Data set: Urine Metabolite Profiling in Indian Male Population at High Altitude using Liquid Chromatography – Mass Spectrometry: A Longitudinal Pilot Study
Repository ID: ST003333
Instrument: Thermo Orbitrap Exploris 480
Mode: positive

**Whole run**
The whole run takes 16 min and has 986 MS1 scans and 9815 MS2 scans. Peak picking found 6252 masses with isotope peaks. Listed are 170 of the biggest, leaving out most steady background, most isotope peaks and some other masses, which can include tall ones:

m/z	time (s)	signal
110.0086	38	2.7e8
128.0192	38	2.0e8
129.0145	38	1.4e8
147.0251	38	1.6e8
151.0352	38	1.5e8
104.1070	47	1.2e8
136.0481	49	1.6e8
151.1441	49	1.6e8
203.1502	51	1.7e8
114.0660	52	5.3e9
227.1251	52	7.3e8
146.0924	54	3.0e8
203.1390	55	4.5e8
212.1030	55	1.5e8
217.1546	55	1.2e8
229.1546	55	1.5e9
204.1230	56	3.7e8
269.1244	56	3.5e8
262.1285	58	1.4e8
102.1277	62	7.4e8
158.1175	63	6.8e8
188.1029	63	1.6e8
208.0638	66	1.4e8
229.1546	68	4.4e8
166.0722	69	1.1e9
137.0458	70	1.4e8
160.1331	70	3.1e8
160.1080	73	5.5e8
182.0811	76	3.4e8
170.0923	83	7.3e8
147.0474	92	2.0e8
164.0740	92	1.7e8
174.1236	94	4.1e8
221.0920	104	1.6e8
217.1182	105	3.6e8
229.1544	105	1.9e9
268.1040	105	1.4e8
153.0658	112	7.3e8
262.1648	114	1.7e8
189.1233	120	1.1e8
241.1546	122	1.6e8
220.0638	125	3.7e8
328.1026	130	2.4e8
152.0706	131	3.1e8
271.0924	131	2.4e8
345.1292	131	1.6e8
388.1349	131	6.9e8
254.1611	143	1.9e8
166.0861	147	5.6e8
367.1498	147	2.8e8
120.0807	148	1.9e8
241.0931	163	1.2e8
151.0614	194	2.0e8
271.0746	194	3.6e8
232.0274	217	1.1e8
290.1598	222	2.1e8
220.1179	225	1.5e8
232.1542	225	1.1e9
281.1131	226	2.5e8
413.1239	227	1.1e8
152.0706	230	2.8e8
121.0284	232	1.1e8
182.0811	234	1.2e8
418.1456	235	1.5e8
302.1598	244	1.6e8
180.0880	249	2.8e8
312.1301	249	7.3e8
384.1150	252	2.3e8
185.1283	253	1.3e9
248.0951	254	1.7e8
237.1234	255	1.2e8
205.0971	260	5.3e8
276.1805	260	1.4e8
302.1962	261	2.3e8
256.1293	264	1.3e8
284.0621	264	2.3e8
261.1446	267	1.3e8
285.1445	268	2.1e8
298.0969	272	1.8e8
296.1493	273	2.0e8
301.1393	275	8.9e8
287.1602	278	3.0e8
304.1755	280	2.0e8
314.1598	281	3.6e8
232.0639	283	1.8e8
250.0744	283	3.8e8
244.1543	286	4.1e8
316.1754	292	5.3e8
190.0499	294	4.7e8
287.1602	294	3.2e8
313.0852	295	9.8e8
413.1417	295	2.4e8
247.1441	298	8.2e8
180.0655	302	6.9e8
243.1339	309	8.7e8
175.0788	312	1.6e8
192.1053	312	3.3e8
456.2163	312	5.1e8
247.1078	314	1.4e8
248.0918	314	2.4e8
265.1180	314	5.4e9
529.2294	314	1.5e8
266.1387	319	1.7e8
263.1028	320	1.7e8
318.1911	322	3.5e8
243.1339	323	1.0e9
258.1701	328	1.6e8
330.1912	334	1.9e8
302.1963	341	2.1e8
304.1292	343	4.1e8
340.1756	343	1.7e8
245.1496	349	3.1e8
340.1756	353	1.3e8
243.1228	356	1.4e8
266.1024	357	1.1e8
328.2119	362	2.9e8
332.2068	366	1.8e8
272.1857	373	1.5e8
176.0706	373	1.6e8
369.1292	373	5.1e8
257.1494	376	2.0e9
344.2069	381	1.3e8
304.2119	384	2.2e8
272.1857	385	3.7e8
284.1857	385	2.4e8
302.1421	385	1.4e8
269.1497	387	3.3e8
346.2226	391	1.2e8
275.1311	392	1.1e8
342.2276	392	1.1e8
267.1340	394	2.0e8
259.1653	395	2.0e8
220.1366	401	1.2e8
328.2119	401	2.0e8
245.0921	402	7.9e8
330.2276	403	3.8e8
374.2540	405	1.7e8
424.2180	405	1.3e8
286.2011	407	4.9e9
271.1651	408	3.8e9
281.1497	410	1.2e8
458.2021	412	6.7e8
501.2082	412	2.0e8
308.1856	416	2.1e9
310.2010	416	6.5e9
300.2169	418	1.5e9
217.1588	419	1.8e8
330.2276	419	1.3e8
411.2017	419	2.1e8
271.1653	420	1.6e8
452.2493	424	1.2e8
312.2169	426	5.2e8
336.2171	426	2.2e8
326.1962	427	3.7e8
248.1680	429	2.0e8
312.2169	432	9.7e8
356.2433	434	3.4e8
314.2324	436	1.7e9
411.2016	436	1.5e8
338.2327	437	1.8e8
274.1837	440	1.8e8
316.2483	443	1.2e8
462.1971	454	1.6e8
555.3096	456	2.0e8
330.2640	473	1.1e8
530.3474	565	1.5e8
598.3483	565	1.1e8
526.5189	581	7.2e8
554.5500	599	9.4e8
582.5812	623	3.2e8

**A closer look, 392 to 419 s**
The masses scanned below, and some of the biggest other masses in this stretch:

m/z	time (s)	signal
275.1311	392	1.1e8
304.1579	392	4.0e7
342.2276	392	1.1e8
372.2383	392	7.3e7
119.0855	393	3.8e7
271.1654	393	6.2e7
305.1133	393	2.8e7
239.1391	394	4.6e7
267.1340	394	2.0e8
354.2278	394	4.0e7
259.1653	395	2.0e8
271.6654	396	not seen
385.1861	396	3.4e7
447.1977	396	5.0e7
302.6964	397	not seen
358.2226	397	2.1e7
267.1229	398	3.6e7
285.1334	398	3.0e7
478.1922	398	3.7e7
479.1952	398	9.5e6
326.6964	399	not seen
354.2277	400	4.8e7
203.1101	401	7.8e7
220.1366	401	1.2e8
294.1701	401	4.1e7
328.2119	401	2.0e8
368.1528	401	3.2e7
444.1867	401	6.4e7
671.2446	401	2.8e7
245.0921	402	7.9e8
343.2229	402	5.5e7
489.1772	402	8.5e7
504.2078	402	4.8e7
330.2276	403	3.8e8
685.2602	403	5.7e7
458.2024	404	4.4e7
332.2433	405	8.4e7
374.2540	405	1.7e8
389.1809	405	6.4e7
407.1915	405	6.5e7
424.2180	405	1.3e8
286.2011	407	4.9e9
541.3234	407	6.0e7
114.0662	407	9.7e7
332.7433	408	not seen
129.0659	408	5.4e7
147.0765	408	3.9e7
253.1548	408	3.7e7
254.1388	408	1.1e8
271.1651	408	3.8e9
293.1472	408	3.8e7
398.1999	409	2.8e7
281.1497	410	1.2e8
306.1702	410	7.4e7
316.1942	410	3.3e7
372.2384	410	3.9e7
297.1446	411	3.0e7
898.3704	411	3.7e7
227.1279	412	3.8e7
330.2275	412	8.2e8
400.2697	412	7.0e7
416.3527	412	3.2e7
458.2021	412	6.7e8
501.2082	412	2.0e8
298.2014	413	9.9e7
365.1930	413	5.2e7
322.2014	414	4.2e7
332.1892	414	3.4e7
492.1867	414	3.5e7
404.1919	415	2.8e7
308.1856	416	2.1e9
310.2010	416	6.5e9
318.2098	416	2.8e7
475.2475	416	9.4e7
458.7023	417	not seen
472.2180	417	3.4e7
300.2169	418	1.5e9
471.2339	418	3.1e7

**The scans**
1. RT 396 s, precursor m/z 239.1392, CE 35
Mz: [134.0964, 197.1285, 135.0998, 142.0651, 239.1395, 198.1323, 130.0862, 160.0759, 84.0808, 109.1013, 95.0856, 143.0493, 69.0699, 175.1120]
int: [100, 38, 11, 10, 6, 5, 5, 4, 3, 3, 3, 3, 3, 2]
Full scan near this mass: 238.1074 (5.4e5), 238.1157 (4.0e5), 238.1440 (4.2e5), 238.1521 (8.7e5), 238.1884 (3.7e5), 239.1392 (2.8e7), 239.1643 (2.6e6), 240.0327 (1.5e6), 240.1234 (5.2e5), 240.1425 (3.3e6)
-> Ion formula C12H19N2O3+; adduct and structure open. Class: Carboxylic acids and derivatives. A better scan would help confirm this.
Peaks: 130.0862 C6H12NO2+ (loss of C6H7NO); 134.0964 C9H12N+ (loss of C3H7NO3); 142.0651 C10H8N+; 160.0759 C10H10NO+; 197.1285 C10H17N2O2+ (loss of C2H2O); 239.1395 C12H19N2O3+ (precursor)

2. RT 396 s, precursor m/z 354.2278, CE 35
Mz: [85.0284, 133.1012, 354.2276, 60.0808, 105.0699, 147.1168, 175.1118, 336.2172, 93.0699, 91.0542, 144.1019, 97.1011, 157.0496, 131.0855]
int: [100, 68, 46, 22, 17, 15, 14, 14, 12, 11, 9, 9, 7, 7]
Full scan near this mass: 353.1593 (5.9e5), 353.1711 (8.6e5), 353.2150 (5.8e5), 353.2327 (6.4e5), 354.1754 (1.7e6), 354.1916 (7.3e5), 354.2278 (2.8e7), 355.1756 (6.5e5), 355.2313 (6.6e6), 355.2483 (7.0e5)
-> [M+H]+ of CAR 12:3;O, C19H31NO5 (rule-based lipid annotation). The places of the oxygens and of any double bond are not determined.
Peaks: 60.0808 C3H10N+; 85.0284 C4H5O2+; 91.0542 C7H7+; 93.0699 C7H9+; 97.1011 C7H13+; 105.0699 C8H9+; 131.0855 C10H11+; 133.1012 C10H13+; 144.1019 C7H14NO2+; 147.1168 C11H15+; 157.0496 C7H9O4+ (loss of C12H23NO); 175.1118 C12H15O+ (loss of C7H17NO4); 336.2172 C19H30NO4+ (loss of H2O); 354.2276 C19H32NO5+ (precursor)

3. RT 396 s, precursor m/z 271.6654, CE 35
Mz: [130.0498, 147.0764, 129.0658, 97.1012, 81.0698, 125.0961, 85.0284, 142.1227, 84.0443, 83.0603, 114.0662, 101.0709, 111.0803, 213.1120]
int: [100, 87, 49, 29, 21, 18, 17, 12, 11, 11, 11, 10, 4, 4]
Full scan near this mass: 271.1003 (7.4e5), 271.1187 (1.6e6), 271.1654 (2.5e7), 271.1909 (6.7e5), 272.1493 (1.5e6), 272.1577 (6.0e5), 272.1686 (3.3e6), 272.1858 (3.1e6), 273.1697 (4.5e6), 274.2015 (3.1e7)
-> Unknown.

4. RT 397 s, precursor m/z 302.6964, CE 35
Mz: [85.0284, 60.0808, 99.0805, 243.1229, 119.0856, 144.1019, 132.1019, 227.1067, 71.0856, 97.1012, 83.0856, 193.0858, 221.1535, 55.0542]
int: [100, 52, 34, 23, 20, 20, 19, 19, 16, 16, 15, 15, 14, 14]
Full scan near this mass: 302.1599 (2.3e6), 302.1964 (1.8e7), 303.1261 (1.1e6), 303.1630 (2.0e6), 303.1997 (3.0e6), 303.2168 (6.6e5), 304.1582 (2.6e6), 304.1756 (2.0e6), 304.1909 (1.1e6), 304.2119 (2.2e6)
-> Low-mass fragments fit 99.0805 C6H11O+, 97.1012 C7H13+, 85.0284 C4H5O2+, 83.0856 C6H11+, 71.0856 C5H11+, 60.0808 C3H10N+, 55.0542 C4H7+.

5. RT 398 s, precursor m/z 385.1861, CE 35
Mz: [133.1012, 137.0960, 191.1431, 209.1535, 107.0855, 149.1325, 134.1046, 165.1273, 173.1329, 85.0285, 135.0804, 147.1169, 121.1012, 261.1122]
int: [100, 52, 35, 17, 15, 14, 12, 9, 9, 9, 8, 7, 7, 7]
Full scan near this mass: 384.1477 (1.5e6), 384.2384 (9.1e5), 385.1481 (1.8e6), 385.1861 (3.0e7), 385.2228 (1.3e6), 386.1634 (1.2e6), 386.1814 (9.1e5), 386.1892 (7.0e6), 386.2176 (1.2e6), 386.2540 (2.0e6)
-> C19H29O8+; most likely C19H28O8 as [M+H]+. No structure assigned. Class: Fatty Acyls.
Peaks: 85.0285 C4H5O2+; 107.0855 C8H11+; 121.1012 C9H13+; 133.1012 C10H13+; 135.0804 C9H11O+; 137.0960 C9H13O+; 147.1169 C11H15+; 149.1325 C11H17+; 165.1273 C11H17O+; 173.1329 C13H17+; 191.1431 C13H19O+ (loss of C6H10O7); 209.1535 C13H21O2+ (loss of C6H8O6)
Ranked candidates for C19H28O8 [M+H]+: CC1=CC(=O)CC(C)(C)C1C=CC(C)OC1OC(C(=O)O)C(O)C(O)C1O (in silico): 13%; something else: 87%

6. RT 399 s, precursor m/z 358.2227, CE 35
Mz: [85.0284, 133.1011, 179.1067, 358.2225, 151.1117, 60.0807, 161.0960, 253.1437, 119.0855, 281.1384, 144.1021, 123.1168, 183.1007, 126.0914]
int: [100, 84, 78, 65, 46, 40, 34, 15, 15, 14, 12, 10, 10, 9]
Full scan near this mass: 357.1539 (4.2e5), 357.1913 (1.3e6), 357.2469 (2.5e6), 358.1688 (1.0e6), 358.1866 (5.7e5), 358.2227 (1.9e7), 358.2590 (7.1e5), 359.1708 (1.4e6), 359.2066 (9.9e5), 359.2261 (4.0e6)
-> Lipid: CAR 11:2;O2 (C18H31NO6, [M+H]+).
Peaks: 60.0807 C3H10N+; 85.0284 C4H5O2+; 119.0855 C9H11+; 123.1168 C9H15+; 126.0914 C7H12NO+; 133.1011 C10H13+; 144.1021 C7H14NO2+; 151.1117 C10H15O+; 161.0960 C11H13O+; 179.1067 C11H15O2+ (loss of C7H17NO4); 183.1007 C10H15O3+ (loss of C8H17NO3); 253.1437 C14H21O4+ (loss of C4H11NO2); 281.1384 C15H21O5+; 358.2225 C18H32NO6+ (precursor)

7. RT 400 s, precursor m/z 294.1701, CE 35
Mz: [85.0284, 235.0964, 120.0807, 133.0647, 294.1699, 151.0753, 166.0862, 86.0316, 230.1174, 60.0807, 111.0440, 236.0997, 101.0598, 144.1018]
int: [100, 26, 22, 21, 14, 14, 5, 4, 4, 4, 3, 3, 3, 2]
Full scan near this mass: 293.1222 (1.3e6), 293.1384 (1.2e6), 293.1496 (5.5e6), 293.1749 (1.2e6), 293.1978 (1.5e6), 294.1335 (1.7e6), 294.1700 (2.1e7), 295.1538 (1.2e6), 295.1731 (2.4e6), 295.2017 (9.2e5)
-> Ion formula C16H24NO4+; adduct and structure open.
Peaks: 85.0284 C4H5O2+; 120.0807 C8H10N+ (loss of C8H14O4); 133.0647 C9H9O+ (loss of C7H15NO3); 151.0753 C9H11O2+ (loss of C7H13NO2); 166.0862 C9H12NO2+ (loss of C7H12O2); 230.1174 C14H16NO2+; 235.0964 C13H15O4+ (loss of C3H9N); 294.1699 C16H24NO4+ (precursor)

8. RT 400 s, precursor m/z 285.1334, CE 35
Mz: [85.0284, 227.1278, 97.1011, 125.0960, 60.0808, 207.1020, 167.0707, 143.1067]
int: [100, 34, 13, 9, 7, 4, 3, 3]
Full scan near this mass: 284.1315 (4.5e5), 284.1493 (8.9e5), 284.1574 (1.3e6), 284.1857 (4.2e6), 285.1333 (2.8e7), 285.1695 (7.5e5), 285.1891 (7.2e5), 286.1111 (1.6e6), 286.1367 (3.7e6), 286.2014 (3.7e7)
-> Ion formula C14H21O6+; adduct and structure open.
Peaks: 85.0284 C4H5O2+; 97.1011 C7H13+ (loss of C7H8O6); 125.0960 C8H13O+ (loss of C6H8O5); 227.1278 C12H19O4+ (loss of C2H2O2)

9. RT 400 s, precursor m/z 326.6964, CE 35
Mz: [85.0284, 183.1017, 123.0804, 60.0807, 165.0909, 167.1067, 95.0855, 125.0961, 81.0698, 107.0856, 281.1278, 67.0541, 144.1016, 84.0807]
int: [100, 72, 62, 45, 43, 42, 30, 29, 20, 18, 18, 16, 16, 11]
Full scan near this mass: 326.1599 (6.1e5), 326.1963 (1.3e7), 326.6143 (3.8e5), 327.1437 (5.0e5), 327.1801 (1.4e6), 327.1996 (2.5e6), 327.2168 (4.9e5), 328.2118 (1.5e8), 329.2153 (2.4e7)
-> Low-mass fragments fit 125.0961 C8H13O+, 123.0804 C8H11O+, 107.0856 C8H11+, 95.0855 C7H11+, 85.0284 C4H5O2+, 84.0807 C5H10N+, 81.0698 C6H9+, 67.0541 C5H7+, 60.0807 C3H10N+.

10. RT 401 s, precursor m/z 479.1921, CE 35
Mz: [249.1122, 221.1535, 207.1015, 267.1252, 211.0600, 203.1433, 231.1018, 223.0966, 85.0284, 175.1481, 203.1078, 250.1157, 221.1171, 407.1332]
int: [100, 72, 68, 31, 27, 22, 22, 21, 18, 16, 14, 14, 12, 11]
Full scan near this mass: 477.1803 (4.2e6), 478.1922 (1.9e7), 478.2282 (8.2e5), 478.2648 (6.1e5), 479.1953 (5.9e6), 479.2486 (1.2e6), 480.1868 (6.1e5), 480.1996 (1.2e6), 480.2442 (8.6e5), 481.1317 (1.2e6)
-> Low-mass fragments fit 85.0284 C4H5O2+. Formula candidates: C25H27N4O6+ 0.19.

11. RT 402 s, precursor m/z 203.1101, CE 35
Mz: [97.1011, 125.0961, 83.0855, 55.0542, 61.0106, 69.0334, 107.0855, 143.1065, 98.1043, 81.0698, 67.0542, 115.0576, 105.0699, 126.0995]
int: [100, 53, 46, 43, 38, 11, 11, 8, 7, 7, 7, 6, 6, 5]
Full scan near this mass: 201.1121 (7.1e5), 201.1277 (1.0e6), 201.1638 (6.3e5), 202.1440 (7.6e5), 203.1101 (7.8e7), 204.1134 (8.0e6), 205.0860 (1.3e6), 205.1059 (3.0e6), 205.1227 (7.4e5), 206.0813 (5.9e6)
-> Ion formula C10H19O2S+; adduct and structure open.
Peaks: 55.0542 C4H7+ (loss of C6H12O2S); 61.0106 C2H5S+ (loss of C8H14O2); 67.0542 C5H7+ (loss of C5H12O2S); 69.0334 C4H5O+ (loss of C6H14OS); 81.0698 C6H9+ (loss of C4H10O2S); 83.0855 C6H11+ (loss of C4H8O2S); 97.1011 C7H13+ (loss of C3H6O2S); 105.0699 C8H9+; 107.0855 C8H11+; 115.0576 C6H11S+ (loss of C4H8O2); 125.0961 C8H13O+ (loss of C2H6OS); 143.1065 C8H15O2+ (loss of C2H4S)

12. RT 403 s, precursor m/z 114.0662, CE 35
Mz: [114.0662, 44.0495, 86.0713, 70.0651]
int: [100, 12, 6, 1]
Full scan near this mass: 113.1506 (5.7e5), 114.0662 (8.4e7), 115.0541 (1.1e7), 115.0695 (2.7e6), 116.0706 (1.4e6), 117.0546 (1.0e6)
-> C4H8N3O+; most likely C4H7N3O as [M+H]+. No structure assigned.
Peaks: 44.0495 C2H6N+ (loss of C2H2N2O); 86.0713 C3H8N3+ (loss of CO); 114.0662 C4H8N3O+ (precursor)
Ranked candidates for C4H7N3O [M+H]+: Creatinine, CN1CC(=O)NC1=N: 36%; something else: 64%

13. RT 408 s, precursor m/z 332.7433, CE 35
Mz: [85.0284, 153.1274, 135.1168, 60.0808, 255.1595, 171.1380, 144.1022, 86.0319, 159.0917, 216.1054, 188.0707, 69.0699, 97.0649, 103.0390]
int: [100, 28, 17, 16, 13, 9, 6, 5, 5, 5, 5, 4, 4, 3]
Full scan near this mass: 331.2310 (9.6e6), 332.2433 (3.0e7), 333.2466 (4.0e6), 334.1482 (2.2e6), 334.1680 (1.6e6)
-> Low-mass fragments fit 85.0284 C4H5O2+, 60.0808 C3H10N+.

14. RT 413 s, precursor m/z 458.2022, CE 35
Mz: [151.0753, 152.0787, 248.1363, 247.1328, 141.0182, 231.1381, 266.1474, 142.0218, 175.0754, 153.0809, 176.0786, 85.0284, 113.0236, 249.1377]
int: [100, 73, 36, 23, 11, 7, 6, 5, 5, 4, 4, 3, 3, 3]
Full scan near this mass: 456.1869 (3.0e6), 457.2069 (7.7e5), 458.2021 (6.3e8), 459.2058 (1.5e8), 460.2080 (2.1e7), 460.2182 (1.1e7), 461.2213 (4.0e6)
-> C21H32NO10+; most likely C21H28O10 as [M+NH4]+. No structure assigned. Class: Organooxygen compounds.
Peaks: 141.0182 C6H5O4+; 151.0753 C9H11O2+; 175.0754 C11H11O2+; 231.1381 C15H19O2+; 247.1328 C15H19O3+
Ranked candidates for C21H28O10 [M+NH4]+: gamma-CEHC glucuronide, Cc1c(OC2OC(C(=O)O)C(O)C(O)C2O)cc2c(c1C)OC(C)(CCC(=O)O)CC2: 18%; something else: 82%

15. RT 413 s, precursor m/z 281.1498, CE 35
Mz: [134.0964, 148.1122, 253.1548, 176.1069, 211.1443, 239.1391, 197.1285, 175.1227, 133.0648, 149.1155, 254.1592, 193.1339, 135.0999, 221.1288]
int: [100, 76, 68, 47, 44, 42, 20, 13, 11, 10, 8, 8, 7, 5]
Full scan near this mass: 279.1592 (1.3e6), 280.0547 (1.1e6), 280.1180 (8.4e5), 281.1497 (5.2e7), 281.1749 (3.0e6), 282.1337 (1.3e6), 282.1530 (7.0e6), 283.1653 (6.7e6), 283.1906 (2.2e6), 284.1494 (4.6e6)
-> C14H21N2O4+; most likely C14H20N2O4 as [M+H]+. No structure assigned. Class: Carboxylic acids and derivatives.
Peaks: 133.0648 C9H9O+ (loss of C5H12N2O3); 134.0964 C9H12N+ (loss of C5H9NO4); 148.1122 C10H14N+ (loss of C4H7NO4); 175.1227 C11H15N2+ (loss of C3H6O4); 176.1069 C11H14NO+ (loss of C3H7NO3); 193.1339 C11H17N2O+ (loss of C3H4O3); 197.1285 C10H17N2O2+ (loss of C4H4O2); 211.1443 C11H19N2O2+ (loss of C3H2O2); 221.1288 C12H17N2O2+ (loss of C2H4O2); 239.1391 C12H19N2O3+ (loss of C2H2O); 253.1548 C13H21N2O3+ (loss of CO)
Ranked candidates for C14H20N2O4 [M+H]+: CC(=O)NC(CCCCn1c(C)ccc1C=O)C(=O)O (in silico): 14%; CC(=O)NC1C=CC(CCC(NC(C)=O)C(=O)O)C=C1: 9%; CC(=O)NC(CCCCn1cccc1C(C)=O)C(=O)O (in silico): 4%; something else: 73%

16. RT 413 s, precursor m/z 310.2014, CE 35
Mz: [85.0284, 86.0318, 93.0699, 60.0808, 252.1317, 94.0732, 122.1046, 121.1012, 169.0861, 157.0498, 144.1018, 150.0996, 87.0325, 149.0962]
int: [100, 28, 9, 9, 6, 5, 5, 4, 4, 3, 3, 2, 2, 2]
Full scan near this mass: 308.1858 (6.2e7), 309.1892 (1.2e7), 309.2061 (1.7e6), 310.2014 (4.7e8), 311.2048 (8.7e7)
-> Fragments are those of a acylcarnitine. Mass fits CAR 10:3, C17H27NO4, as [M+H]+.
Peaks: 60.0808 C3H10N+; 85.0284 C4H5O2+; 93.0699 C7H9+; 121.1012 C9H13+ (loss of C8H15NO4); 169.0861 C9H13O3+ (loss of C8H15NO)

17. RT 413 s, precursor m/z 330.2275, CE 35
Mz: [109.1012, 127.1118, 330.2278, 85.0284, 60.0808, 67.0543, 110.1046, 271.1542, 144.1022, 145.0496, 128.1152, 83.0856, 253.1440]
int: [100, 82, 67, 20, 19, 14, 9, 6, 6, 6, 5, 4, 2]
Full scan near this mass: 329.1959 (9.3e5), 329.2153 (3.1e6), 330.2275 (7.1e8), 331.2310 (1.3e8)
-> C17H32NO5+; most likely C17H31NO5 as [M+H]+. No structure assigned.
Peaks: 60.0808 C3H10N+; 67.0543 C5H7+; 85.0284 C4H5O2+; 109.1012 C8H13+; 127.1118 C8H15O+; 144.1022 C7H14NO2+ (loss of C10H18O3); 145.0496 C6H9O4+ (loss of C11H23NO); 271.1542 C14H23O5+ (loss of C3H9N); 330.2278 C17H32NO5+ (precursor)

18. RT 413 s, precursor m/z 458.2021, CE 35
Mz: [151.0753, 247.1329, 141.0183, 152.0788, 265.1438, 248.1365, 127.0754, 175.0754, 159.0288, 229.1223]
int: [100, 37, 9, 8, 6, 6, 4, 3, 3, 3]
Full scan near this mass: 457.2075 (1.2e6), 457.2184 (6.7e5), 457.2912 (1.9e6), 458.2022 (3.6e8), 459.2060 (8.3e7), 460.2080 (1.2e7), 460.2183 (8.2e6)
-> C21H32NO10+; most likely C21H28O10 as [M+NH4]+. No structure assigned. Class: Organooxygen compounds.
Peaks: 141.0183 C6H5O4+; 151.0753 C9H11O2+; 247.1329 C15H19O3+; 265.1438 C15H21O4+ (loss of C6H11NO6)
Ranked candidates for C21H28O10 [M+NH4]+: gamma-CEHC glucuronide, Cc1c(OC2OC(C(=O)O)C(O)C(O)C2O)cc2c(c1C)OC(C)(CCC(=O)O)CC2: 45%; something else: 55%

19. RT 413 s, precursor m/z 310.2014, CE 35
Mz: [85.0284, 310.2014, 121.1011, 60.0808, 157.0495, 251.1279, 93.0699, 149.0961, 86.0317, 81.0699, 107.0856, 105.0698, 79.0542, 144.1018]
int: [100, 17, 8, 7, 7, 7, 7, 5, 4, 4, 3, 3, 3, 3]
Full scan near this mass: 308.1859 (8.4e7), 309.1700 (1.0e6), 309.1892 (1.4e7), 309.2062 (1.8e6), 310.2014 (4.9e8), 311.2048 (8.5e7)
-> [M+H]+ of CAR 10:3, C17H27NO4 (rule-based lipid annotation). Double-bond position and branching are not determined.
Peaks: 60.0808 C3H10N+; 85.0284 C4H5O2+; 93.0699 C7H9+; 121.1011 C9H13+ (loss of C8H15NO4); 149.0961 C10H13O+ (loss of C7H15NO3); 157.0495 C7H9O4+ (loss of C10H19N); 251.1279 C14H19O4+ (loss of C3H9N); 310.2014 C17H28NO4+ (precursor)

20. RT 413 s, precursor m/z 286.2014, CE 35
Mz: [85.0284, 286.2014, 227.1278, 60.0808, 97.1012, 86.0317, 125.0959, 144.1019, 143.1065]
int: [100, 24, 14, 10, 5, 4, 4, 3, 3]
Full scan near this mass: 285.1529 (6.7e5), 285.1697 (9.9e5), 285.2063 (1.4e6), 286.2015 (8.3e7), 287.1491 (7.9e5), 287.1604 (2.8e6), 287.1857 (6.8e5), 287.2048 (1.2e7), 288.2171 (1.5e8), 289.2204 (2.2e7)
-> Ion formula C15H28NO4+; adduct and structure open. Class: Fatty Acyls.
Peaks: 60.0808 C3H10N+; 85.0284 C4H5O2+; 97.1012 C7H13+ (loss of C8H15NO4); 227.1278 C12H19O4+ (loss of C3H9N); 286.2014 C15H28NO4+ (precursor)

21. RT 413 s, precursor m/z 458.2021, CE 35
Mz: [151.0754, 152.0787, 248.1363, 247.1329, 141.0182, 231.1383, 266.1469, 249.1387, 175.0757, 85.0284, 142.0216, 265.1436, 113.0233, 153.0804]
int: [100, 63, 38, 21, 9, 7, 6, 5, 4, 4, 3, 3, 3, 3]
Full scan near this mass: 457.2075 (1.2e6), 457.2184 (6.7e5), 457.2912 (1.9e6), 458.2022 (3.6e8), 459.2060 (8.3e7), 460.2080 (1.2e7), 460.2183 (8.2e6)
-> C21H32NO10+; most likely C21H28O10 as [M+NH4]+. No structure assigned. Class: Organooxygen compounds.
Peaks: 141.0182 C6H5O4+; 151.0754 C9H11O2+; 231.1383 C15H19O2+; 247.1329 C15H19O3+
Ranked candidates for C21H28O10 [M+NH4]+: gamma-CEHC glucuronide, Cc1c(OC2OC(C(=O)O)C(O)C(O)C2O)cc2c(c1C)OC(C)(CCC(=O)O)CC2: 18%; something else: 82%

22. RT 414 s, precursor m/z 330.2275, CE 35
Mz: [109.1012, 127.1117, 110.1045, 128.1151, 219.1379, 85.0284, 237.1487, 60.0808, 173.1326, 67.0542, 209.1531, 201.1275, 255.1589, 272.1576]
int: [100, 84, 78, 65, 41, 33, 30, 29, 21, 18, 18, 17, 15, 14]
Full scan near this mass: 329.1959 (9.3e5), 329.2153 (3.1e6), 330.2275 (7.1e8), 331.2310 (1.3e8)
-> Ion formula C17H32NO5+; adduct and structure open.
Peaks: 60.0808 C3H10N+; 67.0542 C5H7+; 85.0284 C4H5O2+; 109.1012 C8H13+; 127.1117 C8H15O+; 173.1326 C13H17+; 201.1275 C14H17O+; 209.1531 C13H21O2+ (loss of C4H11NO3); 219.1379 C14H19O2+; 237.1487 C14H21O3+; 255.1589 C14H23O4+ (loss of C3H9NO)

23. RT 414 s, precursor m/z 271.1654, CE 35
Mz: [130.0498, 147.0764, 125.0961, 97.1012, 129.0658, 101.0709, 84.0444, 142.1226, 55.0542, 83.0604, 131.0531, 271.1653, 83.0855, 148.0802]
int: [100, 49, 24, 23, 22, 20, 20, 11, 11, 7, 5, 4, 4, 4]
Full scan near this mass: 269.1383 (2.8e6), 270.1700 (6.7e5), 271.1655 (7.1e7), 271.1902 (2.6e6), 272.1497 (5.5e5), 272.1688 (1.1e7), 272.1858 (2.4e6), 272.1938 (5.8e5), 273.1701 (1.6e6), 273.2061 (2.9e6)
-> C13H23N2O4+; most likely C13H22N2O4 as [M+H]+. No structure assigned. Class: Carboxylic acids and derivatives.
Peaks: 55.0542 C4H7+; 83.0604 C4H7N2+ (loss of C9H16O4); 83.0855 C6H11+ (loss of C7H12N2O4); 84.0444 C4H6NO+ (loss of C9H17NO3); 97.1012 C7H13+ (loss of C6H10N2O4); 101.0709 C4H9N2O+ (loss of C9H14O3); 125.0961 C8H13O+ (loss of C5H10N2O3); 129.0658 C5H9N2O2+ (loss of C8H14O2); 130.0498 C5H8NO3+ (loss of C8H15NO); 142.1226 C8H16NO+ (loss of C5H7NO3); 147.0764 C5H11N2O3+ (loss of C8H12O); 271.1653 C13H23N2O4+ (precursor)

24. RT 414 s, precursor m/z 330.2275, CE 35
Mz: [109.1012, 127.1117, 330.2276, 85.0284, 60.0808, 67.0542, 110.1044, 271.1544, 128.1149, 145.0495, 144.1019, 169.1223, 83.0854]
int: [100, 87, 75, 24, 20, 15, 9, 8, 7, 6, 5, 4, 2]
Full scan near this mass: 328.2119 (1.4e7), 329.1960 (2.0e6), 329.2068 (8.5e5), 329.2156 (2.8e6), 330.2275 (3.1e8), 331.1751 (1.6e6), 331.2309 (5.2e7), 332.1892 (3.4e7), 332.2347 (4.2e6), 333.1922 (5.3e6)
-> C17H32NO5+; most likely C17H31NO5 as [M+H]+. No structure assigned.
Peaks: 60.0808 C3H10N+; 67.0542 C5H7+; 85.0284 C4H5O2+; 109.1012 C8H13+; 127.1117 C8H15O+; 144.1019 C7H14NO2+ (loss of C10H18O3); 145.0495 C6H9O4+ (loss of C11H23NO); 271.1544 C14H23O5+ (loss of C3H9N); 330.2276 C17H32NO5+ (precursor)

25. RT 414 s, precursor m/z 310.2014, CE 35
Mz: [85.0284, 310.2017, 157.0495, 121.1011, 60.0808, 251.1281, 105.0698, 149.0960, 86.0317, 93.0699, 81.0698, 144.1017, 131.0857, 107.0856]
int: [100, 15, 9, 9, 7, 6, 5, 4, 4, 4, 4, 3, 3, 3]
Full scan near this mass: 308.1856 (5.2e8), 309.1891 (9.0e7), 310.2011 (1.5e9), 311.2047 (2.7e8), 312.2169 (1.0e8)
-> acylcarnitine; CAR 10:3; C17H27NO4; [M+H]+.
Peaks: 60.0808 C3H10N+; 85.0284 C4H5O2+; 105.0698 C8H9+; 121.1011 C9H13+ (loss of C8H15NO4); 149.0960 C10H13O+ (loss of C7H15NO3); 157.0495 C7H9O4+ (loss of C10H19N); 251.1281 C14H19O4+ (loss of C3H9N); 310.2017 C17H28NO4+ (precursor)

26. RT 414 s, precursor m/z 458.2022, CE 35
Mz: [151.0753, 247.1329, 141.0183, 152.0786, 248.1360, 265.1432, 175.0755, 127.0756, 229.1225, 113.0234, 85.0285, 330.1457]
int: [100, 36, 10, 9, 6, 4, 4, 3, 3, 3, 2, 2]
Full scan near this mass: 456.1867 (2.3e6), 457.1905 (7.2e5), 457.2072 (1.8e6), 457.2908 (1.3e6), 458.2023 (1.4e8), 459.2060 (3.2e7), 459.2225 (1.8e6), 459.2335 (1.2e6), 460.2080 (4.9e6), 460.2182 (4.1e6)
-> C21H32NO10+; most likely C21H28O10 as [M+NH4]+. No structure assigned. Class: Organooxygen compounds.
Peaks: 141.0183 C6H5O4+; 151.0753 C9H11O2+; 247.1329 C15H19O3+; 265.1432 C15H21O4+ (loss of C6H11NO6)
Ranked candidates for C21H28O10 [M+NH4]+: gamma-CEHC glucuronide, Cc1c(OC2OC(C(=O)O)C(O)C(O)C2O)cc2c(c1C)OC(C)(CCC(=O)O)CC2: 45%; something else: 55%

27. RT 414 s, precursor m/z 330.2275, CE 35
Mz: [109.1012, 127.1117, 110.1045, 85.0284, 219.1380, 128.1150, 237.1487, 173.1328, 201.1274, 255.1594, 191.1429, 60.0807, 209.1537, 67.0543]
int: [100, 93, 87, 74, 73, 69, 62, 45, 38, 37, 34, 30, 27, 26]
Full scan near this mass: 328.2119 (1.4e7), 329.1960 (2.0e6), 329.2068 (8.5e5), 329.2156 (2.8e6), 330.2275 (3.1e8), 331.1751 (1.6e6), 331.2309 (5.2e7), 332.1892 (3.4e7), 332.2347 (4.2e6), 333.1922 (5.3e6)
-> Fragments are those of a acylcarnitine. Mass fits CAR 10:1;O, C17H31NO5, as [M+H]+.
Peaks: 60.0807 C3H10N+; 67.0543 C5H7+; 85.0284 C4H5O2+; 109.1012 C8H13+; 127.1117 C8H15O+; 173.1328 C13H17+; 201.1274 C14H17O+; 209.1537 C13H21O2+ (loss of C4H11NO3); 219.1380 C14H19O2+; 237.1487 C14H21O3+; 255.1594 C14H23O4+ (loss of C3H9NO)

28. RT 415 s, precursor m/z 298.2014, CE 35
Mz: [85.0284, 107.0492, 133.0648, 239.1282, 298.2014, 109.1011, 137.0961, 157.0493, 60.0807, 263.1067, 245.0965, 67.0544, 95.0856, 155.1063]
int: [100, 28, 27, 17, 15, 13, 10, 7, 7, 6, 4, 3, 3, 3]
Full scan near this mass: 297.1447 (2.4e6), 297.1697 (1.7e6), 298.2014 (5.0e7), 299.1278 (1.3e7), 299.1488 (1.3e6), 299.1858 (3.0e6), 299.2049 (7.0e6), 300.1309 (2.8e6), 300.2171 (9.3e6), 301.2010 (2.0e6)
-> acylcarnitine; CAR 9:2; C16H27NO4; [M+H]+. Double-bond position and branching are not determined.
Peaks: 60.0807 C3H10N+; 85.0284 C4H5O2+; 107.0492 C7H7O+ (loss of C9H21NO3); 109.1011 C8H13+ (loss of C8H15NO4); 133.0648 C9H9O+; 137.0961 C9H13O+ (loss of C7H15NO3); 157.0493 C7H9O4+ (loss of C9H19N); 239.1282 C13H19O4+ (loss of C3H9N); 298.2014 C16H28NO4+ (precursor)

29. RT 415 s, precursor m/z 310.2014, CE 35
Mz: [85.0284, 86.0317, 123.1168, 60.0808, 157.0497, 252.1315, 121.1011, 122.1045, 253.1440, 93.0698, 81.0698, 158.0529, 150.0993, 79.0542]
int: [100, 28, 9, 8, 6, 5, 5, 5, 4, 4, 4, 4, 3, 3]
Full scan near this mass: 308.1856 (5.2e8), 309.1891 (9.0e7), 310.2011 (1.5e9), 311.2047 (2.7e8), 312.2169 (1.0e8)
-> Lipid: CAR 10:3 (C17H27NO4, [M+H]+).
Peaks: 60.0808 C3H10N+; 85.0284 C4H5O2+; 93.0698 C7H9+; 121.1011 C9H13+ (loss of C8H15NO4); 123.1168 C9H15+ (loss of C8H13NO4); 157.0497 C7H9O4+ (loss of C10H19N); 253.1440 C14H21O4+ (loss of C3H7N)

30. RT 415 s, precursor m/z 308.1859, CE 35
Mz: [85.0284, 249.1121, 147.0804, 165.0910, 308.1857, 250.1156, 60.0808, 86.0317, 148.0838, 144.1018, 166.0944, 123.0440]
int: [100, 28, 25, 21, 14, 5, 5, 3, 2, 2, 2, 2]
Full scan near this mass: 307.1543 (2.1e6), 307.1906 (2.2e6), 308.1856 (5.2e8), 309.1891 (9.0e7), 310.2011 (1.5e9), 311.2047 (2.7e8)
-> Ion formula C17H26NO4+; adduct and structure open.
Peaks: 60.0808 C3H10N+; 85.0284 C4H5O2+; 147.0804 C10H11O+ (loss of C7H15NO3); 165.0910 C10H13O2+ (loss of C7H13NO2); 249.1121 C14H17O4+ (loss of C3H9N); 308.1857 C17H26NO4+ (precursor)

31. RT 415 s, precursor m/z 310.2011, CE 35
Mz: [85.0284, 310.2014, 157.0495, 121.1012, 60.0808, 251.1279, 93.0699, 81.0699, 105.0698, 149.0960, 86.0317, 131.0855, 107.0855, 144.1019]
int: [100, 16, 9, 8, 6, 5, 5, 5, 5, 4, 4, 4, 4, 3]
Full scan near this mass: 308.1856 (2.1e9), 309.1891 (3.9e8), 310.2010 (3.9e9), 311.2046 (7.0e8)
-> Fragments are those of a acylcarnitine. Mass fits CAR 10:3, C17H27NO4, as [M+H]+. Double-bond position and branching are not determined.
Peaks: 60.0808 C3H10N+; 81.0699 C6H9+; 85.0284 C4H5O2+; 93.0699 C7H9+; 105.0698 C8H9+; 121.1012 C9H13+ (loss of C8H15NO4); 149.0960 C10H13O+ (loss of C7H15NO3); 157.0495 C7H9O4+ (loss of C10H19N); 251.1279 C14H19O4+ (loss of C3H9N); 310.2014 C17H28NO4+ (precursor)

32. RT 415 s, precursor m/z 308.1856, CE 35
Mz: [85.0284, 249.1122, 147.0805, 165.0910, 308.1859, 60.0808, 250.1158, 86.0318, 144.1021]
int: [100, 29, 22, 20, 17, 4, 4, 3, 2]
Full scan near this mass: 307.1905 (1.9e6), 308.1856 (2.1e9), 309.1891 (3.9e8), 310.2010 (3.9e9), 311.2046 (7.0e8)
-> Ion formula C17H26NO4+; adduct and structure open.
Peaks: 60.0808 C3H10N+; 85.0284 C4H5O2+; 147.0805 C10H11O+ (loss of C7H15NO3); 165.0910 C10H13O2+ (loss of C7H13NO2); 249.1122 C14H17O4+ (loss of C3H9N); 308.1859 C17H26NO4+ (precursor)

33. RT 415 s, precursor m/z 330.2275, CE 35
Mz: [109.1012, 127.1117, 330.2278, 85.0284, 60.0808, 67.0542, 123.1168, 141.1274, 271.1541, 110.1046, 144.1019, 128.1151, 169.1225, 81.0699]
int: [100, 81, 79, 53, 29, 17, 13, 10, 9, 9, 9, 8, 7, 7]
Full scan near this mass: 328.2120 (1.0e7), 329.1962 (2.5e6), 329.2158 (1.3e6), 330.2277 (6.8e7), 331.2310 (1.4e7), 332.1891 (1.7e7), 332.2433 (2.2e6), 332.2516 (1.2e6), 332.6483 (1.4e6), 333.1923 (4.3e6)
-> [M+H]+ of CAR 10:1;O, C17H31NO5 (rule-based lipid annotation).
Peaks: 60.0808 C3H10N+; 67.0542 C5H7+; 81.0699 C6H9+; 85.0284 C4H5O2+; 109.1012 C8H13+; 123.1168 C9H15+; 127.1117 C8H15O+; 141.1274 C9H17O+ (loss of C8H15NO4); 144.1019 C7H14NO2+ (loss of C10H18O3); 169.1225 C10H17O2+ (loss of C7H15NO3); 271.1541 C14H23O5+ (loss of C3H9N); 330.2278 C17H32NO5+ (precursor)

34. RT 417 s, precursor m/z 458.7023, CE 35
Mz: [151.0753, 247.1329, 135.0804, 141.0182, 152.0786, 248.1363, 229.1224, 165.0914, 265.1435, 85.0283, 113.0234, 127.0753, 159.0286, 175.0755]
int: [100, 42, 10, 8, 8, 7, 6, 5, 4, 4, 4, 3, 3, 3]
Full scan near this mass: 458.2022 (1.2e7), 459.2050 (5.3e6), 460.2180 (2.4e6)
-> Low-mass fragments fit 151.0753 C9H11O2+, 141.0182 C6H5O4+, 135.0804 C9H11O+.

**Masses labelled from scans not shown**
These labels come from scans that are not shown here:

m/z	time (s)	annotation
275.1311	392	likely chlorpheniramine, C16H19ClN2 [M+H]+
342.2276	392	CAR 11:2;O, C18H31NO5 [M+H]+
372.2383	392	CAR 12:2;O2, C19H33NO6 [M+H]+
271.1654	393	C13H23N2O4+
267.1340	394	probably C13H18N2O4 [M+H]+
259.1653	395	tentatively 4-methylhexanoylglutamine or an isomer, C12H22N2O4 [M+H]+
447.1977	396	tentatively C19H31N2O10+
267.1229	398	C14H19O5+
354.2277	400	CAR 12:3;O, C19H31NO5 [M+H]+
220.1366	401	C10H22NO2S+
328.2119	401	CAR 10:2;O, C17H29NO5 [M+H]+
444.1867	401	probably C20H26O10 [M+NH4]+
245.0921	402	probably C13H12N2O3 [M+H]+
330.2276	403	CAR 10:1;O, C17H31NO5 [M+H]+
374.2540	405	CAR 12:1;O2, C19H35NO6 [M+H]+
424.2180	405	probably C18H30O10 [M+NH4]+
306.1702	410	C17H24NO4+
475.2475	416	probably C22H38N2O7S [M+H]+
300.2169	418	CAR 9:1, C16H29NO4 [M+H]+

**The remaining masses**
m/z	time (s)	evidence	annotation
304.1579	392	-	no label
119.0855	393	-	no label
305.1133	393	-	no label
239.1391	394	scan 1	probably C12H19N2O3+
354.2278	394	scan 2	CAR 12:3;O, C19H31NO5 [M+H]+
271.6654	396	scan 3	no label
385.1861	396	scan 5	probably C19H28O8 [M+H]+
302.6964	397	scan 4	no label
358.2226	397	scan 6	CAR 11:2;O2, C18H31NO6 [M+H]+
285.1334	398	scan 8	C14H21O6+
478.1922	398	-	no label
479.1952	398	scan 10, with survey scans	probably an isotope peak of 478.1922
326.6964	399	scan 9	no label
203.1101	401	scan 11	C10H19O2S+
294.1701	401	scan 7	C16H24NO4+
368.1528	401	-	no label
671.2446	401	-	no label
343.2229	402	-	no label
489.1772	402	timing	probably [2M+H]+ of the molecule that gives 245.0921 (C13H12N2O3)
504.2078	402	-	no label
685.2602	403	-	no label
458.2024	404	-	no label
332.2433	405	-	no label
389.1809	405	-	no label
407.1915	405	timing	probably [M+H]+ of the molecule that gives 424.2180 (C18H30O10)
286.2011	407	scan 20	C15H28NO4+
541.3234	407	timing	probably [2M+H]+ of the molecule that gives 271.1651 (C13H22N2O4)
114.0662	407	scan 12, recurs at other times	probably C4H7N3O [M+H]+ (perhaps background, or a peak's tail)
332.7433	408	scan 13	no label
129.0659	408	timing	probably an in-source fragment of the molecule that gives 271.1651 (C13H22N2O4)
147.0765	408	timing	probably an in-source fragment of the molecule that gives 271.1651 (C13H22N2O4)
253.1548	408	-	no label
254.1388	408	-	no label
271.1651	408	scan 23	probably C13H22N2O4 [M+H]+
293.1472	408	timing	probably [M+Na]+ of the molecule that gives 271.1651 (C13H22N2O4)
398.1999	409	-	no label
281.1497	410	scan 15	probably C14H20N2O4 [M+H]+
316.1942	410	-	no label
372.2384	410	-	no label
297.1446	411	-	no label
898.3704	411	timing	probably [2M+NH4]+ of the molecule that gives 458.2021 (C21H28O10)
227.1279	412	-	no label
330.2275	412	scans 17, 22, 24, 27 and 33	CAR 10:1;O, C17H31NO5 [M+H]+
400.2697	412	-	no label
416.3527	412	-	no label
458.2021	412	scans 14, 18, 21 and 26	probably C21H28O10 [M+NH4]+
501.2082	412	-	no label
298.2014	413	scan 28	CAR 9:2, C16H27NO4 [M+H]+
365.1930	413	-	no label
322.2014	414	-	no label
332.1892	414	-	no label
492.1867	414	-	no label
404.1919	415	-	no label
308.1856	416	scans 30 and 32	C17H26NO4+
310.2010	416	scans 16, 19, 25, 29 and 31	CAR 10:3, C17H27NO4 [M+H]+
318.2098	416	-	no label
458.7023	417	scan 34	no label
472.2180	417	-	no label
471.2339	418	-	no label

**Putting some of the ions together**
- At 402 s, 2 masses probably come from one molecule, C13H12N2O3: 245.0921 [M+H]+ and 489.1772 [2M+H]+.
- At 405 s, 2 masses probably come from one molecule, C18H30O10: 424.2180 [M+NH4]+ and 407.1915 [M+H]+.
- At 408 s, 5 masses probably come from one molecule, C13H22N2O4: 271.1651 [M+H]+, 293.1472 [M+Na]+, 541.3234 [2M+H]+, 129.0659 fragment and 147.0765 fragment.
- At 412 s, 2 masses probably come from one molecule, C21H28O10: 458.2021 [M+NH4]+ and 898.3704 [2M+NH4]+.